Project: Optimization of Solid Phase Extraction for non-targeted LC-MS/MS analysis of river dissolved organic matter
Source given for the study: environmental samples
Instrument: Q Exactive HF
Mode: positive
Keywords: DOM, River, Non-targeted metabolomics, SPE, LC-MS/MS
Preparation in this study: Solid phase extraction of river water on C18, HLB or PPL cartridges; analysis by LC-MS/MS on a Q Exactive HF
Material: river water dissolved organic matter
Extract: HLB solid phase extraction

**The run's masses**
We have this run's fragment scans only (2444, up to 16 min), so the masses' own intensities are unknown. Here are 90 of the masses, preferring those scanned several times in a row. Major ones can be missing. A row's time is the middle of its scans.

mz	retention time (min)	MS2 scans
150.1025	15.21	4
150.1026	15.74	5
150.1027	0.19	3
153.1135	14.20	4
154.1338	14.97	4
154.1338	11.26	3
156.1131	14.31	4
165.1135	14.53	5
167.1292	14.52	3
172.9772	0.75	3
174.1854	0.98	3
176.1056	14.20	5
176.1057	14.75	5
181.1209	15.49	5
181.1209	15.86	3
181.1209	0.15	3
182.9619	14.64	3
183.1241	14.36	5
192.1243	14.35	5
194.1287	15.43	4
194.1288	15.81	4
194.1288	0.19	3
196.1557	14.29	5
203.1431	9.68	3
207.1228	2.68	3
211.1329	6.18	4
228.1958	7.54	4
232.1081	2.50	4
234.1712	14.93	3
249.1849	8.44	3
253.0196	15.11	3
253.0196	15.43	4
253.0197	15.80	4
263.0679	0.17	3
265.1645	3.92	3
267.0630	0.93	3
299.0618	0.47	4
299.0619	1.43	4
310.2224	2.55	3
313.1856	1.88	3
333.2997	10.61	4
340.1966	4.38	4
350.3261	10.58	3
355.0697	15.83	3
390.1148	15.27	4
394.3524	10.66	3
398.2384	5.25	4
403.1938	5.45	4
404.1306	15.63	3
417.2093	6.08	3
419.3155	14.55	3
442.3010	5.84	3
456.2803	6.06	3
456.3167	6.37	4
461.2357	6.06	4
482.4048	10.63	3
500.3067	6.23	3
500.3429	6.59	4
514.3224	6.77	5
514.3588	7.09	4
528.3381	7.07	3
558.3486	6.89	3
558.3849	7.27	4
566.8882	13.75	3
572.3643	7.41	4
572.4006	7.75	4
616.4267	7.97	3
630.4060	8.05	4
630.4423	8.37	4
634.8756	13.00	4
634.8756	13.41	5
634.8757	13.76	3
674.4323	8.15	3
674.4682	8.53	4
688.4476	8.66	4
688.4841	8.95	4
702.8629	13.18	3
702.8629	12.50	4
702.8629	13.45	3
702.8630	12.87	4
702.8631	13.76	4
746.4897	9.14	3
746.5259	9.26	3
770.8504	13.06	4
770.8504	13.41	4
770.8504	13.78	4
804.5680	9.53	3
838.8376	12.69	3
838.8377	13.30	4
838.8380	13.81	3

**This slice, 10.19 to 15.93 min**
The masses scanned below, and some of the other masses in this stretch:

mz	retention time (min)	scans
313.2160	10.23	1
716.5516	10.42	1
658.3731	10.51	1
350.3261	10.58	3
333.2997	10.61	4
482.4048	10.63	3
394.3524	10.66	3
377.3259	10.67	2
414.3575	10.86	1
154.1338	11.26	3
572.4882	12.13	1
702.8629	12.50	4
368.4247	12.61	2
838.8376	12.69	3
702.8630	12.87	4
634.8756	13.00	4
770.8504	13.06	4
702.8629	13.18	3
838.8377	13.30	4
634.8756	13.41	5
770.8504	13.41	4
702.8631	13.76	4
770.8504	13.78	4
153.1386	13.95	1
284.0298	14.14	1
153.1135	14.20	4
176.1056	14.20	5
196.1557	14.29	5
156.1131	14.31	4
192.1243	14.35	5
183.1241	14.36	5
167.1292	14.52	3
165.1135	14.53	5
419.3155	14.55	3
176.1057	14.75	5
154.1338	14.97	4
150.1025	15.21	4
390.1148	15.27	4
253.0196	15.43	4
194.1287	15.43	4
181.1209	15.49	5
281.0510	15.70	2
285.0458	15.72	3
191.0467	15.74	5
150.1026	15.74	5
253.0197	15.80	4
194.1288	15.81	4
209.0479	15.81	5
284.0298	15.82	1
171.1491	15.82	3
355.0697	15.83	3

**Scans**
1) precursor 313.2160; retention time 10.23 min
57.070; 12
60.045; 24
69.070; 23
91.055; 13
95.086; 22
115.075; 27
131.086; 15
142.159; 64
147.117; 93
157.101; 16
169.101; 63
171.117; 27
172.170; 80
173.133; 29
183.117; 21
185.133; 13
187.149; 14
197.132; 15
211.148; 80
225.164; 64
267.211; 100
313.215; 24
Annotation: Ion formula probably C21H29O2+. Confidence 0.63.
Annotated peaks: 57.070 C4H9+; 69.070 C5H9+; 91.055 C7H7+; 95.086 C7H11+; 115.075 C6H11O2+; 131.086 C10H11+; 147.117 C11H15+; 157.101 C12H13+; 169.101 C13H13+; 171.117 C13H15+; 173.133 C13H17+; 183.117 C14H15+; 185.133 C14H17+; 187.149 C14H19+; 197.132 C15H17+; 211.148 C16H19+; 225.164 C17H21+; 267.211 C20H27+; 313.215 C21H29O2+ (precursor)

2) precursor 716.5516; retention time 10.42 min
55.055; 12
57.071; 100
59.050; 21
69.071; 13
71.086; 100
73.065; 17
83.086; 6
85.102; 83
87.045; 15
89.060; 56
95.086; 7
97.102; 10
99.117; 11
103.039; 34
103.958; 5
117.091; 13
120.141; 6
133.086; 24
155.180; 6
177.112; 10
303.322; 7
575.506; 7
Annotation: Likely formula C36H74O12 ([M+NH4]+, ion C36H78NO12+). Confidence 0.82. Likely class: Organooxygen compounds.
Chance of each structure for C36H74O12 [M+NH4]+: CCCCCCCCCCOCC(C)OCC(C)OCC(C)OCC(C)OCCOCCOCCOCCOCCOCCOCCO (in silico), p=0.16; none of these, p=0.84
Annotated peaks: 55.055 C4H7+; 57.071 C4H9+; 59.050 C3H7O+; 69.071 C5H9+; 71.086 C5H11+; 73.065 C4H9O+; 83.086 C6H11+; 85.102 C6H13+; 87.045 C4H7O2+; 89.060 C4H9O2+; 95.086 C7H11+; 97.102 C7H13+; 99.117 C7H15+; 103.039 C4H7O3+; 117.091 C6H13O2+; 133.086 C6H13O3+; 155.180 C11H23+; 177.112 C8H17O4+

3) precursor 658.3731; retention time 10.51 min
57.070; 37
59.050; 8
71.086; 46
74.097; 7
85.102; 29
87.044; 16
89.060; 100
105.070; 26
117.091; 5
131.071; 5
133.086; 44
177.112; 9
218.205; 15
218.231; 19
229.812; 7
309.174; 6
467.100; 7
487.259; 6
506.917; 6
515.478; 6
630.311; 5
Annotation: Small ions: 133.086 C6H13O3+, 131.071 C6H11O3+, 105.070 C8H9+, 89.060 C4H9O2+, 87.044 C4H7O2+, 85.102 C6H13+, 74.097 C4H12N+, 71.086 C5H11+. Possible markers: 133.086 (polyethylene glycol unit), 89.060 (polyethylene glycol unit). No confident formula. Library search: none.

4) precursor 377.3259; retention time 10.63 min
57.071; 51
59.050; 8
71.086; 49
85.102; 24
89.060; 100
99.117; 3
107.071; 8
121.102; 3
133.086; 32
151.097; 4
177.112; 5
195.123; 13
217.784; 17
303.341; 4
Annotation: Tentatively 2-[2-[2-(2-tridecoxyethoxy)ethoxy]ethoxy]ethanol, CCCCCCCCCCCCCOCCOCCOCCOCCO or a related isomer (C21H44O5, [M+H]+). Confidence 0.58. Likely class: Organooxygen compounds.
Annotated peaks: 57.071 C4H9+; 59.050 C3H7O+; 71.086 C5H11+; 85.102 C6H13+; 107.071 C4H11O3+; 195.123 C8H19O5+

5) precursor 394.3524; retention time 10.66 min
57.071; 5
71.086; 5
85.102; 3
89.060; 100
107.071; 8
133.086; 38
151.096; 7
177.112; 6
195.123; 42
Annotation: Appears at about the same time as scan 4, and the two masses fit one molecule, C21H44O5, as [M+H]+ there and [M+NH4]+ here. So this ion is probably C21H48NO5+.
Chance of each structure for C21H44O5 [M+NH4]+: 2-[2-[2-(2-tridecoxyethoxy)ethoxy]ethoxy]ethanol, CCCCCCCCCCCCCOCCOCCOCCOCCO, p=0.13; 2-[2-[2-(2-tridecan-7-yloxyethoxy)ethoxy]ethoxy]ethanol, CCCCCCC(CCCCCC)OCCOCCOCCOCCO, p=0.06; CCCCCCCCCCCC(C)OCCOCCOCCOCCO (in silico), p=0.04; none of these, p=0.77
Annotated peaks: 57.071 C4H9+; 71.086 C5H11+; 107.071 C4H11O3+; 151.096 C6H15O4+; 195.123 C8H19O5+

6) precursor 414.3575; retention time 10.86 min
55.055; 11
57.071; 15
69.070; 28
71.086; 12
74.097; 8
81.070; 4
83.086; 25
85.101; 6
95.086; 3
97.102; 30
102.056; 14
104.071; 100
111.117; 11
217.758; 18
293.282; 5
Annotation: The ion is C24H48NO4+. Confidence 0.99. Likely class: Carboxylic acids and derivatives.
Annotated peaks: 55.055 C4H7+; 57.071 C4H9+; 69.070 C5H9+; 71.086 C5H11+; 74.097 C4H12N+; 81.070 C6H9+; 83.086 C6H11+; 85.101 C6H13+; 97.102 C7H13+; 102.056 C4H8NO2+; 104.071 C4H10NO2+; 111.117 C8H15+

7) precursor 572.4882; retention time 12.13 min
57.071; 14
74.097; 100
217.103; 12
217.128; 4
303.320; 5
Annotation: Small ions: 74.097 C4H12N+. Tentative formulas, best first: C33H66NO6+ 0.54. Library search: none.

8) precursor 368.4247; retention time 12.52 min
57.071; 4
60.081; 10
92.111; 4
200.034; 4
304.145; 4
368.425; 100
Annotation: Ion formula probably C25H54N+. Confidence 0.62. Likely class: Organonitrogen compounds.
Chance of each structure for C25H54N [M]+: docosyl(trimethyl)azanium, CCCCCCCCCCCCCCCCCCCCCC[N+](C)(C)C, p=0.14; none of these, p=0.86
Annotated peaks: 57.071 C4H9+; 60.081 C3H10N+; 368.425 C25H54N+ (precursor)

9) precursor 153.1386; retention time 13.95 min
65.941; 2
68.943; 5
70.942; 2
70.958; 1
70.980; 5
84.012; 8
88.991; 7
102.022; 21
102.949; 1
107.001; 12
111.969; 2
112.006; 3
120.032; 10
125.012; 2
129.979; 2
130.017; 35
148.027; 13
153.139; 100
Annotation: The ion is C9H17N2+. This ion alone may not settle the call.

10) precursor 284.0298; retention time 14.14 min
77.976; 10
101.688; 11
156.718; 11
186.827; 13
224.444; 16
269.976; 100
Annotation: Likely inorganic or metal-containing ion. This scan alone may not settle the call. Confidence 0.78.

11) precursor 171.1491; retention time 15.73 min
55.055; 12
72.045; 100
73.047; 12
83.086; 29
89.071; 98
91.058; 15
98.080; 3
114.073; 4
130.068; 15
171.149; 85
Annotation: Likely formula C9H18N2O ([M+H]+, ion C9H19N2O+). Confidence 0.88.
Chance of each structure for C9H18N2O [M+H]+: 3-Cyclohexyl-1,1-dimethylurea, CN(C)C(=O)NC1CCCCC1, p=0.14; none of these, p=0.86
Annotated peaks: 55.055 C4H7+; 72.045 C3H6NO+; 83.086 C6H11+; 89.071 C3H9N2O+; 171.149 C9H19N2O+ (precursor)

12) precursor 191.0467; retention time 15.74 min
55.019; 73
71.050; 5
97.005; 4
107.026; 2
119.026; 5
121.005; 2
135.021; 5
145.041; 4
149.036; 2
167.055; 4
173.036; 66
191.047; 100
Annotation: Ion formula probably C7H12O4P+. Confidence 0.61.
Annotated peaks: 55.019 C3H3O+; 71.050 C4H7O+; 97.005 CH6O3P+; 135.021 C4H8O3P+; 173.036 C7H10O3P+; 191.047 C7H12O4P+ (precursor)

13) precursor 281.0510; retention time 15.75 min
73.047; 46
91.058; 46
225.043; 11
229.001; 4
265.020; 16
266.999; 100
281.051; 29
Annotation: Likely siloxane background ion. Confidence 0.95.

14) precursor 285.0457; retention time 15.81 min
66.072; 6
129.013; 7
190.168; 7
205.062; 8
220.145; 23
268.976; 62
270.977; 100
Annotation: Likely inorganic or metal-containing ion. This scan alone may not settle the call. Confidence 0.78.

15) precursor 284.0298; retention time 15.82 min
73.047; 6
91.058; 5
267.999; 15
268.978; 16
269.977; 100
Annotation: Likely inorganic or metal-containing ion. Confidence 0.80.

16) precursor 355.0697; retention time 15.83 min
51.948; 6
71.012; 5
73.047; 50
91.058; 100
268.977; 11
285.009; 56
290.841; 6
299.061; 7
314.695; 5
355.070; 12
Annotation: Likely siloxane background ion. Confidence 0.95.

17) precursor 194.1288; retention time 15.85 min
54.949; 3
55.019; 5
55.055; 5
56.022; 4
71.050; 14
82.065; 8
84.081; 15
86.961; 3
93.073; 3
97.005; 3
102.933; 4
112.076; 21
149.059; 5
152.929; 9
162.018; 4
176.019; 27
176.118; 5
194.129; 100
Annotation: The ion is C10H16N3O+. This scan alone may not settle the call. Confidence 0.97.
Annotated peaks: 55.019 C3H3O+; 55.055 C4H7+; 71.050 C4H7O+; 82.065 C5H8N+; 84.081 C5H10N+; 112.076 C6H10NO+; 176.118 C10H14N3+; 194.129 C10H16N3O+ (precursor)

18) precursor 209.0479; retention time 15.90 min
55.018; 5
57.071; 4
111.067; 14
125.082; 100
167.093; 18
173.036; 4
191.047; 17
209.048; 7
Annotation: Small ions: 111.067 C4H7N4+. No confident formula. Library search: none.

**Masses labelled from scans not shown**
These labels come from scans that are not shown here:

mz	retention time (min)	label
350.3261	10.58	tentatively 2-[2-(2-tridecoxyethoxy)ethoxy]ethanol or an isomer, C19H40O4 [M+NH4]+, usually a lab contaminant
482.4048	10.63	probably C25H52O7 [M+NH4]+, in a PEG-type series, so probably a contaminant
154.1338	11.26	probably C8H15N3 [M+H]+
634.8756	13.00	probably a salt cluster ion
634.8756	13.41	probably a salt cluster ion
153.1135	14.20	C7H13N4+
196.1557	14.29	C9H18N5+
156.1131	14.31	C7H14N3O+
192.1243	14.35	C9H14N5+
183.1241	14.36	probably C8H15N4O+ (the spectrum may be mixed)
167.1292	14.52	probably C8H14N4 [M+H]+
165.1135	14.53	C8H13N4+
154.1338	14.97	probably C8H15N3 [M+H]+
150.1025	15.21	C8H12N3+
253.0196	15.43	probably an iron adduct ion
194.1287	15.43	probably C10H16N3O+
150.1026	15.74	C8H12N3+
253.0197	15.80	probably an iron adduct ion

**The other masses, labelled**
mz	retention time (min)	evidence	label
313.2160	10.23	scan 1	tentatively C21H29O2+
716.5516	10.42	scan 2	probably C36H74O12 [M+NH4]+
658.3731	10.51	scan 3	unlabelled
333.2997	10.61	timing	probably [M+H]+ of the molecule that gives 350.3261 (tentatively 2-[2-(2-tridecoxyethoxy)ethoxy]ethanol or an isomer), usually a lab contaminant
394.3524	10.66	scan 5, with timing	probably [M+NH4]+ of the molecule that gives 377.3259 (C21H44O5), usually a lab contaminant
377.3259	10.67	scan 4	tentatively 2-[2-[2-(2-tridecoxyethoxy)ethoxy]ethoxy]ethanol or an isomer, C21H44O5 [M+H]+, usually a lab contaminant
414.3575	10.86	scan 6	C24H48NO4+
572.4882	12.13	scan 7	unlabelled
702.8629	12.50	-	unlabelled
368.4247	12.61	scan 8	tentatively C25H54N+
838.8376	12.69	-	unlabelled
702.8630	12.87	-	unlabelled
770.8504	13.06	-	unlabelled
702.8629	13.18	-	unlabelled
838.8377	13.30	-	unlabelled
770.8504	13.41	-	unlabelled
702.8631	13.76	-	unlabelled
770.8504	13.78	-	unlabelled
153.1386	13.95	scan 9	probably C9H17N2+
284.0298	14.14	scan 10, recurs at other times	probably an inorganic or metal-containing ion (perhaps background, or a peak's tail)
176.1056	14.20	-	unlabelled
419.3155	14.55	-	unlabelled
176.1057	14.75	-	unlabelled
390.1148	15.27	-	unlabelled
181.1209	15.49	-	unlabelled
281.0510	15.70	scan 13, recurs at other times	probably a siloxane background ion (perhaps background, or a peak's tail)
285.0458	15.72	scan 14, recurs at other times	probably an inorganic or metal-containing ion (perhaps background, or a peak's tail)
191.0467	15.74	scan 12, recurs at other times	tentatively C7H12O4P+ (perhaps background, or a peak's tail)
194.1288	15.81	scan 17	probably C10H16N3O+
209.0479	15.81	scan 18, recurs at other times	unlabelled (perhaps background, or a peak's tail)
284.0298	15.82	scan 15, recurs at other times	probably an inorganic or metal-containing ion (perhaps background, or a peak's tail)
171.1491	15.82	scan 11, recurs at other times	probably C9H18N2O [M+H]+ (perhaps background, or a peak's tail)
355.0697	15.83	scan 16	probably a siloxane background ion

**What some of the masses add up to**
- At 10.58 min, 2 masses probably come from one molecule, tentatively 2-[2-(2-tridecoxyethoxy)ethoxy]ethanol or an isomer (C19H40O4), usually a lab contaminant: 350.3261 [M+NH4]+ and 333.2997 [M+H]+.
- At 10.67 min, 2 masses probably come from one molecule, tentatively 2-[2-[2-(2-tridecoxyethoxy)ethoxy]ethoxy]ethanol or an isomer (C21H44O5), usually a lab contaminant: 377.3259 [M+H]+ and 394.3524 [M+NH4]+.